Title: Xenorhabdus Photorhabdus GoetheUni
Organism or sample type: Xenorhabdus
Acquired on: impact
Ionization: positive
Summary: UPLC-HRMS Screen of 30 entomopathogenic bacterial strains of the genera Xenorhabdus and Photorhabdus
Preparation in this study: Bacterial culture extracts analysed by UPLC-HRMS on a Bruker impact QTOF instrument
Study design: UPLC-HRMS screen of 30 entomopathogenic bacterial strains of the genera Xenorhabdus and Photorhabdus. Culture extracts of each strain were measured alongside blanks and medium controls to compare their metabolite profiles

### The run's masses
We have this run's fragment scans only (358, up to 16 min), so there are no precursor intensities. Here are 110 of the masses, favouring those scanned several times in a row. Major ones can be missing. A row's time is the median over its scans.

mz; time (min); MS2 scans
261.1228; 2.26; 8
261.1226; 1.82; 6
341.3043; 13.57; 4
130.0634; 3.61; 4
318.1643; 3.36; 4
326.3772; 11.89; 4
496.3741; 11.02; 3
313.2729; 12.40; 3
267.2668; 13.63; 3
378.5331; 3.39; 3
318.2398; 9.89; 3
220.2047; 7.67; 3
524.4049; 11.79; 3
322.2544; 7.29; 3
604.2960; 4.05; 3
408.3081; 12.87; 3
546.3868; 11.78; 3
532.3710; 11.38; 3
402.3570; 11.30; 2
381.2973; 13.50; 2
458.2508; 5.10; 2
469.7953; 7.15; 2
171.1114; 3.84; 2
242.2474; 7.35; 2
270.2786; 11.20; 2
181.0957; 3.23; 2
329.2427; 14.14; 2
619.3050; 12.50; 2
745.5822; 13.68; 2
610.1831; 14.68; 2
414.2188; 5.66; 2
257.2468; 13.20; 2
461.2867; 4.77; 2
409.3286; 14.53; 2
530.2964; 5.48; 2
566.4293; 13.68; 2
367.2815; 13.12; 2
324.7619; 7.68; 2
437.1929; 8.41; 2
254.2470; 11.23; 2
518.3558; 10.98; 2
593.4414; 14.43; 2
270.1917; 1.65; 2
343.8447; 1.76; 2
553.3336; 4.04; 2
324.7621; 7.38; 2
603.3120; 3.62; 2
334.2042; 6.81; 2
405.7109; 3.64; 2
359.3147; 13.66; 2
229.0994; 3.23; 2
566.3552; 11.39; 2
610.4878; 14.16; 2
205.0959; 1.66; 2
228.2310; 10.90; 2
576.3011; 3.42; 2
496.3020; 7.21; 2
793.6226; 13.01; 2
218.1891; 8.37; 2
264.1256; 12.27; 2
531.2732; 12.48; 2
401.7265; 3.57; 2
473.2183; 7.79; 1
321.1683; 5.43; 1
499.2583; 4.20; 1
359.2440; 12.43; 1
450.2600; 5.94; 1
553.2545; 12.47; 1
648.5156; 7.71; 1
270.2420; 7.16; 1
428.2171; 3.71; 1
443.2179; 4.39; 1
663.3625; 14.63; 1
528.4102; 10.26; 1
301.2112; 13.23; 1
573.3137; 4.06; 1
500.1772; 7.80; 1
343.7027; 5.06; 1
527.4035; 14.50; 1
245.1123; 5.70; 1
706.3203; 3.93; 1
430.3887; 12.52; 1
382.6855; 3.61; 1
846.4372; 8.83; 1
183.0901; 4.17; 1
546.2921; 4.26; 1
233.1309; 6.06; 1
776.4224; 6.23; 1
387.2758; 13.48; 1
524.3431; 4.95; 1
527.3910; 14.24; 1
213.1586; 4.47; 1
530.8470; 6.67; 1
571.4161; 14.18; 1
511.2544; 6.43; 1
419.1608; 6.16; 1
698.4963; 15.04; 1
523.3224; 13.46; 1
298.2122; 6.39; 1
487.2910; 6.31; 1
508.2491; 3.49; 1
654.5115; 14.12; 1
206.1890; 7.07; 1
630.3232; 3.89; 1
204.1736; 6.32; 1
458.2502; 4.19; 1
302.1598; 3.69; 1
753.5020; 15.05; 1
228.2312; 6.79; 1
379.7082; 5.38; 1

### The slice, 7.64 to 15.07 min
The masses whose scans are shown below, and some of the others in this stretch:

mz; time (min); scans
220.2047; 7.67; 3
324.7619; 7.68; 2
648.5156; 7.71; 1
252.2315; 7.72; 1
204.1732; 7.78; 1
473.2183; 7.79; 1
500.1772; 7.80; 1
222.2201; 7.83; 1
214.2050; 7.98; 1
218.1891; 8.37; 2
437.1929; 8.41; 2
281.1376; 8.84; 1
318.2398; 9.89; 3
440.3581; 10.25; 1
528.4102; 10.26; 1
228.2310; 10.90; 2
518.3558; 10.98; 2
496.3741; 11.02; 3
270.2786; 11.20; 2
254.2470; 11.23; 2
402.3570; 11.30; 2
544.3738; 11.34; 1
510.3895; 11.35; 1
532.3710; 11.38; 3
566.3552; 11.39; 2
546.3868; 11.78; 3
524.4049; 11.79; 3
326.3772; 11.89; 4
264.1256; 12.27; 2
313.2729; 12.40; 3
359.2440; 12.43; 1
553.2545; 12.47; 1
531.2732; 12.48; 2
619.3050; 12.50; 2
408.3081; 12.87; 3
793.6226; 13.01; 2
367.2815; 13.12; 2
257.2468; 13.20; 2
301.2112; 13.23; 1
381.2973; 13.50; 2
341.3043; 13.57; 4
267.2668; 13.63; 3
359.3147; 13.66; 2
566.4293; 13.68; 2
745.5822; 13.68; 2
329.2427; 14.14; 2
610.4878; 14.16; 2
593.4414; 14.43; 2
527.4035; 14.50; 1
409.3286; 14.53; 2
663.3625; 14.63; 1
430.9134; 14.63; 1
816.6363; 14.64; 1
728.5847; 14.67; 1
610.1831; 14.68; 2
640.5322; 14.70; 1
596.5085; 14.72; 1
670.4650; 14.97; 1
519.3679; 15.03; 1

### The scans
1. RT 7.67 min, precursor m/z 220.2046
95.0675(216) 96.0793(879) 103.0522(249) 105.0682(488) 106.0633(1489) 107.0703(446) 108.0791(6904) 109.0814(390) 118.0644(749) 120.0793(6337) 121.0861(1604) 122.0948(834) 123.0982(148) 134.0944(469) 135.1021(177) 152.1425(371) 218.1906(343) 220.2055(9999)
The ion is C15H26N+. Estimated probability 0.99.
Fragment ions:
- 96.0793: C6H10N+
- 105.0682: C8H9+
- 106.0633: C7H8N+
- 108.0791: C7H10N+
- 120.0793: C8H10N+
- 122.0948: C8H12N+ loss of C7H14
- 134.0944: C9H12N+ loss of C6H14
- 152.1425: C10H18N+ loss of C5H8
- 220.2055: C15H26N+ (precursor)

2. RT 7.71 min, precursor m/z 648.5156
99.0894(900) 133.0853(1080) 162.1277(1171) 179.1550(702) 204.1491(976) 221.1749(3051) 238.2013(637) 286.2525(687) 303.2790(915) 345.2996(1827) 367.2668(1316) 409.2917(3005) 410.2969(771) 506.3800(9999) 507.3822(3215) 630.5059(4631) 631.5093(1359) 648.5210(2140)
Tentative composition C39H70NO6+. Estimated probability 0.51.
Fragment ions:
- 162.1277: C11H16N+
- 286.2525: C20H32N+
- 409.2917: C24H41O5+
- 506.3800: C30H52NO5+
- 630.5059: C39H68NO5+ loss of H2O
- 648.5210: C39H70NO6+ (precursor)

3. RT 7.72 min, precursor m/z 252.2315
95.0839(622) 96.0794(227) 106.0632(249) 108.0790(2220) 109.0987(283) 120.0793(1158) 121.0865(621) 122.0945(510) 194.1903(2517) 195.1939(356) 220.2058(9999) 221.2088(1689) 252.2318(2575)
The ion is C16H30NO+. Estimated probability 0.99.
Fragment ions:
- 95.0839: C7H11+
- 108.0790: C7H10N+
- 120.0793: C8H10N+
- 122.0945: C8H12N+
- 194.1903: C13H24N+ loss of C3H6O
- 220.2058: C15H26N+ loss of CH4O
- 252.2318: C16H30NO+ (precursor)

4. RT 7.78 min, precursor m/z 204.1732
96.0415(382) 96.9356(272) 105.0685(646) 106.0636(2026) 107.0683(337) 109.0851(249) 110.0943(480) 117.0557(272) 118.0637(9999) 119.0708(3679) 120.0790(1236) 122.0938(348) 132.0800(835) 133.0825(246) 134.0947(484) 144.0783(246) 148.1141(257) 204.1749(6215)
The ion is C14H22N+. Estimated probability 1.00.
Fragment ions:
- 105.0685: C8H9+ loss of C6H13N
- 106.0636: C7H8N+ loss of C7H14
- 110.0943: C7H12N+ loss of C7H10
- 118.0637: C8H8N+ loss of C6H14
- 120.0790: C8H10N+ loss of C6H12
- 132.0800: C9H10N+ loss of C5H12
- 134.0947: C9H12N+ loss of C5H10
- 204.1749: C14H22N+ (precursor)

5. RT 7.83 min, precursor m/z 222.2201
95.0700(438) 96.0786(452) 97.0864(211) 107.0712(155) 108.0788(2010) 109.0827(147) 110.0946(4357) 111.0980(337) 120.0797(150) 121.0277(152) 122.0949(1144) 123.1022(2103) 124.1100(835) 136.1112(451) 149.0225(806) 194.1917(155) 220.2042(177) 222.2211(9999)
Likely formula C15H27N ([M+H]+, ion C15H28N+). Estimated probability 0.91.
Fragment ions:
- 96.0786: C6H10N+
- 108.0788: C7H10N+
- 110.0946: C7H12N+
- 122.0949: C8H12N+
- 124.1100: C8H14N+ loss of C7H14
- 136.1112: C9H14N+ loss of C6H14
- 222.2211: C15H28N+ (precursor)
Possible structures for C15H27N [M+H]+ (probability):
- CCCCCCCCC=CC1=NCCCC1 (in silico): 0.13
- other: 0.87

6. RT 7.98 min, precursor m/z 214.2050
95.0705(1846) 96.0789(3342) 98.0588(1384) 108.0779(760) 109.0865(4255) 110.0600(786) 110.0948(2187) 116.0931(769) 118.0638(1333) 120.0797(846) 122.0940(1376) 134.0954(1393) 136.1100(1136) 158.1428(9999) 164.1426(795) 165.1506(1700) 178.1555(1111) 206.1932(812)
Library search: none. No confident formula. Neutral losses: C4H8 to 158.1428.

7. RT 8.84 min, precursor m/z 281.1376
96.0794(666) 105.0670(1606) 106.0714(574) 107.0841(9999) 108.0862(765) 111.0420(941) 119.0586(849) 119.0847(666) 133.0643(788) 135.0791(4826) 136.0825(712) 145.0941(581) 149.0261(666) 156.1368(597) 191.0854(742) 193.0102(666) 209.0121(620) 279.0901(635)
The ion is C15H21O5+. Estimated probability 0.99.
Fragment ions:
- 105.0670: C8H9+
- 107.0841: C8H11+
- 111.0420: C6H7O2+
- 119.0847: C9H11+
- 133.0643: C9H9O+
- 135.0791: C9H11O+
- 191.0854: C15H11+
Possible structures (probability):
- C=CC1=CC=C(C2OCC3OC(O)CC(O)C3O2)CC1 as [M+H]+: 0.06
- Cc1ccc(C2OC(CO)C(O)C(C(O)CO)O2)cc1C as [M+H-H2O]+: 0.04
- other: 0.90

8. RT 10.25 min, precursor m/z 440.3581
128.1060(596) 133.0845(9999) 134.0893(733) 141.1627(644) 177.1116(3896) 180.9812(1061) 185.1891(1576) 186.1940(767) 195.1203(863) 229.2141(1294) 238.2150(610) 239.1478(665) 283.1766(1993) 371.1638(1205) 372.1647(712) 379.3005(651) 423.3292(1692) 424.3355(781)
Likely formula C22H46O7 ([M+NH4]+, ion C22H50NO7+). Estimated probability 0.94. Class: Organooxygen compounds.
Fragment ions:
- 133.0845: C6H13O3+
- 141.1627: C10H21+
- 177.1116: C8H17O4+
- 185.1891: C12H25O+
- 195.1203: C8H19O5+
- 229.2141: C14H29O2+
- 238.2150: C15H28NO+
- 239.1478: C10H23O6+
- 379.3005: C20H43O6+ loss of C2H7NO
- 423.3292: C22H47O7+ loss of NH3
Possible structures for C22H46O7 [M+NH4]+ (probability):
- CCCCCCCCCCOCCOCCOCCOCCOCCOCCO: 0.48
- CC(C)CCCCCCCOCCOCCOCCOCCOCCOCCO: 0.05
- other: 0.47

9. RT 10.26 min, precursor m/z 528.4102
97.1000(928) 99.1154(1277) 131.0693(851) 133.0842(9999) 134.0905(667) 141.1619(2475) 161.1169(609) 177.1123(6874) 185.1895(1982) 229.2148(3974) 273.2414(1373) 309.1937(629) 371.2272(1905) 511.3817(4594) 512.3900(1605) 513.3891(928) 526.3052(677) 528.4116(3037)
Likely formula C26H54O9 ([M+NH4]+, ion C26H58NO9+). Estimated probability 0.92. Class: Organooxygen compounds.
Fragment ions:
- 97.1000: C7H13+
- 99.1154: C7H15+
- 131.0693: C6H11O3+
- 133.0842: C6H13O3+
- 141.1619: C10H21+
- 161.1169: C8H17O3+
- 177.1123: C8H17O4+
- 185.1895: C12H25O+
- 229.2148: C14H29O2+
- 273.2414: C16H33O3+
- 371.2272: C16H35O9+
- 511.3817: C26H55O9+ loss of NH3
- 528.4116: C26H58NO9+ (precursor)
Possible structures for C26H54O9 [M+NH4]+ (probability):
- CCCCCCCCCCOCCOCCOCCOCCOCCOCCOCCOCCO: 0.53
- CC(C)CCCCCCCOCCOCCOCCOCCOCCOCCOCCOCCO: 0.04
- other: 0.43

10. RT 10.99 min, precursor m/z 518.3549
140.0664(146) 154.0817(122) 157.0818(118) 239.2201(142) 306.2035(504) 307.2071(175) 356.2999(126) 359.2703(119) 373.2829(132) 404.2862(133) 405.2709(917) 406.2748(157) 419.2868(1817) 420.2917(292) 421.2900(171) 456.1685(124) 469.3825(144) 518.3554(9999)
Likely formula C27H49N3O5 ([M+Na]+, ion C27H49N3NaO5+). Estimated probability 0.95. Class: Carboxylic acids and derivatives.
Fragment ions:
- 157.0818: C6H14NaO3+
- 356.2999: C21H39N3Na+
- 518.3554: C27H49N3NaO5+ (precursor)

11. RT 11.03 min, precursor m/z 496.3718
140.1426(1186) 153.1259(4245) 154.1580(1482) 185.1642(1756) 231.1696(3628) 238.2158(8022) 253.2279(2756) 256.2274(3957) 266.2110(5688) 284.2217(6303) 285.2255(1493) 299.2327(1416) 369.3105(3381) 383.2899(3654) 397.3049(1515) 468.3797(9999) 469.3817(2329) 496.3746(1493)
Comes out with scan 10, and the two masses fit one molecule, C27H49N3O5, as [M+Na]+ there and [M+H]+ here. Xefoampeptide B, C27H49N3O5, [M+H]+, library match (level 2). SMILES CCCCCCCC1CC(=O)NC(CC(C)C)C(=O)NC(CC(C)C)C(=O)NC(C(C)C)C(=O)O1 Stereochemistry is not determined.
Fragment ions:
- 140.1426: C9H18N+
- 153.1259: C10H17O+
- 154.1580: C10H20N+
- 185.1642: C10H21N2O+
- 238.2158: C15H28NO+
- 253.2279: C15H29N2O+
- 256.2274: C15H30NO2+
- 266.2110: C16H28NO2+
- 284.2217: C16H30NO3+
- 299.2327: C16H31N2O3+
- 468.3797: C26H50N3O4+ loss of CO
- 496.3746: C27H50N3O5+ (precursor)

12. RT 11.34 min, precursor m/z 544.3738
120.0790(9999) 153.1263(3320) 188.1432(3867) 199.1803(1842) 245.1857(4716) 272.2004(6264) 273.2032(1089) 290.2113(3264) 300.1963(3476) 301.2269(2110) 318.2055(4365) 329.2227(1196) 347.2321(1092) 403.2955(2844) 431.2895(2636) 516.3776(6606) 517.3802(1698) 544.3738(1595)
Likely formula C31H49N3O5 ([M+H]+, ion C31H50N3O5+). Estimated probability 0.99.
Fragment ions:
- 120.0790: C8H10N+
- 153.1263: C10H17O+
- 188.1432: C13H18N+
- 199.1803: C11H23N2O+
- 272.2004: C18H26NO+
- 290.2113: C18H28NO2+
- 300.1963: C19H26NO2+
- 301.2269: C19H29N2O+
- 318.2055: C19H28NO3+
- 329.2227: C20H29N2O2+
- 347.2321: C20H31N2O3+
- 516.3776: C30H50N3O4+ loss of CO
- 544.3738: C31H50N3O5+ (precursor)

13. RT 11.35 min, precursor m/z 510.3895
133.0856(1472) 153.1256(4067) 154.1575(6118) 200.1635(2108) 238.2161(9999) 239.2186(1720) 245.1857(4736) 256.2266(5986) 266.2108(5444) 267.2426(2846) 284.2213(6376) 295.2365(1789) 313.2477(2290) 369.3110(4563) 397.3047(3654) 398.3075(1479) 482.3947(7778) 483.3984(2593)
Likely formula C28H51N3O5 ([M+H]+, ion C28H52N3O5+). Estimated probability 1.00. Class: Peptidomimetics.
Fragment ions:
- 153.1256: C10H17O+
- 154.1575: C10H20N+
- 200.1635: C11H22NO2+
- 238.2161: C15H28NO+
- 256.2266: C15H30NO2+
- 266.2108: C16H28NO2+
- 267.2426: C16H31N2O+
- 284.2213: C16H30NO3+
- 295.2365: C17H31N2O2+
- 313.2477: C17H33N2O3+
- 482.3947: C27H52N3O4+ loss of CO

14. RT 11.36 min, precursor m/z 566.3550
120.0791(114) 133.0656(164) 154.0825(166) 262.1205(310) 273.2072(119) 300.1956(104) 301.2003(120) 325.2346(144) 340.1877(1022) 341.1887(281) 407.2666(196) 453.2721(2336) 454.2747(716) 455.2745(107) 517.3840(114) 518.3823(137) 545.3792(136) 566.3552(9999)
Elutes with scan 12, and together they fit one molecule, C31H49N3O5, as [M+H]+ there and [M+Na]+ here. The ion is then C31H49N3NaO5+.
Fragment ions:
- 120.0791: C8H10N+
- 300.1956: C19H26NO2+
- 301.2003: C16H29O5+

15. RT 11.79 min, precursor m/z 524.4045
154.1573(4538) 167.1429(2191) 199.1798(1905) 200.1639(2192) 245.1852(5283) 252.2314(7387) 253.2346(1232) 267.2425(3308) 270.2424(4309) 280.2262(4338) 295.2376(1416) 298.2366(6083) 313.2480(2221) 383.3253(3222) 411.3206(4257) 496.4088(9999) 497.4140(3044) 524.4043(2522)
C29H53N3O5, seen as [M+H]+. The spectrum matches Xefoampeptide E, O1C(=O)C(CC(C)C)NC(=O)C(CC(C)C)NC(=O)C(CC(C)C)NC(=O)CC1CCCCCCCC (MSI level 2). Isomers are not excluded.
Fragment ions:
- 154.1573: C10H20N+
- 167.1429: C11H19O+
- 199.1798: C11H23N2O+
- 200.1639: C11H22NO2+
- 252.2314: C16H30NO+
- 267.2425: C16H31N2O+
- 270.2424: C16H32NO2+
- 280.2262: C17H30NO2+
- 295.2376: C17H31N2O2+
- 298.2366: C17H32NO3+
- 313.2480: C17H33N2O3+
- 496.4088: C28H54N3O4+ loss of CO
- 524.4043: C29H54N3O5+ (precursor)

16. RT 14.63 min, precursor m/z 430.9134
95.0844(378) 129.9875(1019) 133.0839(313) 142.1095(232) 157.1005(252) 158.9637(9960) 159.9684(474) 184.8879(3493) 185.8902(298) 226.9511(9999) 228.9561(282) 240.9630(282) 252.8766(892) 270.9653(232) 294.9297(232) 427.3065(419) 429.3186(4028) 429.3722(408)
Reads as salt cluster ion. Estimated probability 0.80.

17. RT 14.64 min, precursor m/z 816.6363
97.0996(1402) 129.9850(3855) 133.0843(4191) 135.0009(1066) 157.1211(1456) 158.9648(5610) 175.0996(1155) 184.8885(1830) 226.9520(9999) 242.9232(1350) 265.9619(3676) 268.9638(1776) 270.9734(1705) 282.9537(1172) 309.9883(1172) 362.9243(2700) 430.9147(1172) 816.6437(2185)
Tentative composition C42H90NO13+. This scan alone may not settle the call. Much of the strong signal is not assigned to this ion.

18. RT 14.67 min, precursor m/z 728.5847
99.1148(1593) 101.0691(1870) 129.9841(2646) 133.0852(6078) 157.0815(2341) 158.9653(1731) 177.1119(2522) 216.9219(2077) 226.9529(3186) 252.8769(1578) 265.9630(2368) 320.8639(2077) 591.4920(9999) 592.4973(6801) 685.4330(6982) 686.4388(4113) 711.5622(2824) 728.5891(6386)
Tentative composition C38H82NO11+. This scan alone may not settle the call.

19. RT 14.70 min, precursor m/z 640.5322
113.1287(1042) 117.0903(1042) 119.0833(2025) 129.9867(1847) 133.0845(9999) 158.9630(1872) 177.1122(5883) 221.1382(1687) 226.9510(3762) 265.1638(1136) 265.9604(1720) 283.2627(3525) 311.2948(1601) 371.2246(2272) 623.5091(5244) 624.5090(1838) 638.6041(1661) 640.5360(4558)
Tentatively CCCCCCCCCCCCCCCCCCOCCOCCOCCOCCOCCOCCOCCOCCO or a related isomer (C34H70O9, [M+NH4]+). Estimated probability 0.51. Class: Organooxygen compounds.
Fragment ions:
- 117.0903: C6H13O2+
- 119.0833: C9H11+
- 265.1638: C12H25O6+
- 283.2627: C18H35O2+
- 311.2948: C20H39O2+
- 371.2246: C16H35O9+
- 623.5091: C34H71O9+ loss of NH3
- 640.5360: C34H74NO9+ (precursor)
Possible structures for C34H70O9 [M+NH4]+ (probability):
- CCCCCCCCCCCCCCCCCCOCCOCCOCCOCCOCCOCCOCCOCCO: 0.32
- other: 0.68

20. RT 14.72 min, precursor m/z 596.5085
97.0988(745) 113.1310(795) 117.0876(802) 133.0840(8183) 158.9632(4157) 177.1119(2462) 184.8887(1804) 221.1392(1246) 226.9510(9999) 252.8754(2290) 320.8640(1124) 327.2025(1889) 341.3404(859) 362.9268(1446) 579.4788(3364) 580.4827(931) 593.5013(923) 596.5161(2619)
Likely formula C32H66O8 ([M+NH4]+, ion C32H70NO8+). Much of the strong signal is not assigned to this ion.

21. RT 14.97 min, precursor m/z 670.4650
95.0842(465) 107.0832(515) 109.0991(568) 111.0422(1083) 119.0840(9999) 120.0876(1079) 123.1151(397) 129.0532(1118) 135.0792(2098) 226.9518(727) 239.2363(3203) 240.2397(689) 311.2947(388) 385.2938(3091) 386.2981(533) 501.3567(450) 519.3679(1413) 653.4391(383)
Tentative composition C40H64NO7+. Estimated probability 0.70.
Fragment ions:
- 95.0842: C7H11+
- 107.0832: C8H11+
- 109.0991: C8H13+
- 111.0422: C6H7O2+
- 119.0840: C9H11+
- 129.0532: C6H9O3+
- 135.0792: C9H11O+
- 239.2363: C16H31O+
- 501.3567: C31H49O5+
- 519.3679: C31H51O6+

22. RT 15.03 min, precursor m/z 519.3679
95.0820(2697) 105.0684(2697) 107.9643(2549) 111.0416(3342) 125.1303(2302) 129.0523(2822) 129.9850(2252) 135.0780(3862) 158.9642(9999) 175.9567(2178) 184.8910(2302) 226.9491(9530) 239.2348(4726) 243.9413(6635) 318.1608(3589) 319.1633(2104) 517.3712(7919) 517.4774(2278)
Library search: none. No confident formula. Fragments with one fitting formula: 125.1303 C9H17+.

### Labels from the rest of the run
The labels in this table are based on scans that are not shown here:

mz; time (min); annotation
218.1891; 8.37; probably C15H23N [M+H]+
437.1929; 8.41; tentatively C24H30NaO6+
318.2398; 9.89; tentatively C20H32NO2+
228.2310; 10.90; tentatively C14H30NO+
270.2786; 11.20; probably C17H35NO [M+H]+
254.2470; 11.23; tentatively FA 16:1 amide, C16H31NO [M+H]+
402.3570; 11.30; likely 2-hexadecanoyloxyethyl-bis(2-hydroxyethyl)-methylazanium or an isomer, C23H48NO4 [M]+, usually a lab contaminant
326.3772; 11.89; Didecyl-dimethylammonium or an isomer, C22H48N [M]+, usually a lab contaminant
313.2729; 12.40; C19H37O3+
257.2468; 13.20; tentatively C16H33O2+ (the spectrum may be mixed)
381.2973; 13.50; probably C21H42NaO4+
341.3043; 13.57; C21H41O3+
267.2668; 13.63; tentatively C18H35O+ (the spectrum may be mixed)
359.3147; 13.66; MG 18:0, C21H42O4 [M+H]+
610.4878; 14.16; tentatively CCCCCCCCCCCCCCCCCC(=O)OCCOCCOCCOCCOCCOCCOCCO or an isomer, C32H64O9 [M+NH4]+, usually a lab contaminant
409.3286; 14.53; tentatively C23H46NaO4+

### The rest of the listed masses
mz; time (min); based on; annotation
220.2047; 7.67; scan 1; C15H26N+
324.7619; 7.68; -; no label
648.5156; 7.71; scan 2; tentatively C39H70NO6+
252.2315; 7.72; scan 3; C16H30NO+
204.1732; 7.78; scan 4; C14H22N+
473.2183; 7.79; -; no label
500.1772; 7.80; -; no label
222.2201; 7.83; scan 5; probably C15H27N [M+H]+
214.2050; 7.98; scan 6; no label
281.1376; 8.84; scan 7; C15H21O5+
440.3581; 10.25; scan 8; probably C22H46O7 [M+NH4]+
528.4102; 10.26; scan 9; probably C26H54O9 [M+NH4]+
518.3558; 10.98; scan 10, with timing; probably [M+Na]+ of the molecule that gives 496.3741 (putatively Xefoampeptide B or an isomer)
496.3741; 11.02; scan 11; putatively Xefoampeptide B or an isomer, C27H49N3O5 [M+H]+
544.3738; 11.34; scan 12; probably C31H49N3O5 [M+H]+
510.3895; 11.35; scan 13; probably C28H51N3O5 [M+H]+
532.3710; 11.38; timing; probably [M+Na]+ of the molecule that gives 510.3895 (C28H51N3O5)
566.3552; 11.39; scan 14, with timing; probably [M+Na]+ of the molecule that gives 544.3738 (C31H49N3O5)
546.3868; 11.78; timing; probably [M+Na]+ of the molecule that gives 524.4049 (putatively Xefoampeptide E or an isomer)
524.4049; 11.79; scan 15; putatively Xefoampeptide E or an isomer, C29H53N3O5 [M+H]+
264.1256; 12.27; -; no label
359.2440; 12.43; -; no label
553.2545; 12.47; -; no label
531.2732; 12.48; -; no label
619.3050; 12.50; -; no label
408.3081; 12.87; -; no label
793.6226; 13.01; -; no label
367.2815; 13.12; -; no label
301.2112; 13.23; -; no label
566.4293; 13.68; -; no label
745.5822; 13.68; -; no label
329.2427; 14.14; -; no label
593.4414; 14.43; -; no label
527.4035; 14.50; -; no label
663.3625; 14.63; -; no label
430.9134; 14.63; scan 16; probably a salt cluster ion
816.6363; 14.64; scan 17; tentatively C42H90NO13+ (the spectrum may be mixed)
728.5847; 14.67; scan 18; tentatively C38H82NO11+
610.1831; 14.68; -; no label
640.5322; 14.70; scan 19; tentatively CCCCCCCCCCCCCCCCCCOCCOCCOCCOCCOCCOCCOCCOCCO or an isomer, C34H70O9 [M+NH4]+, usually a lab contaminant
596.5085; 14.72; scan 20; probably C32H66O8 [M+NH4]+ (the spectrum may be mixed)
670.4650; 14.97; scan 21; tentatively C40H64NO7+
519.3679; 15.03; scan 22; no label

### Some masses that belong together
- At 11.02 min, 2 masses probably come from one molecule, putatively Xefoampeptide B or an isomer (C27H49N3O5): 496.3741 [M+H]+ and 518.3558 [M+Na]+.
- At 11.34 min, 2 masses probably come from one molecule, C31H49N3O5: 544.3738 [M+H]+ and 566.3552 [M+Na]+.
- At 11.35 min, 2 masses probably come from one molecule, C28H51N3O5: 510.3895 [M+H]+ and 532.3710 [M+Na]+.
- At 11.79 min, 2 masses probably come from one molecule, putatively Xefoampeptide E or an isomer (C29H53N3O5): 524.4049 [M+H]+ and 546.3868 [M+Na]+.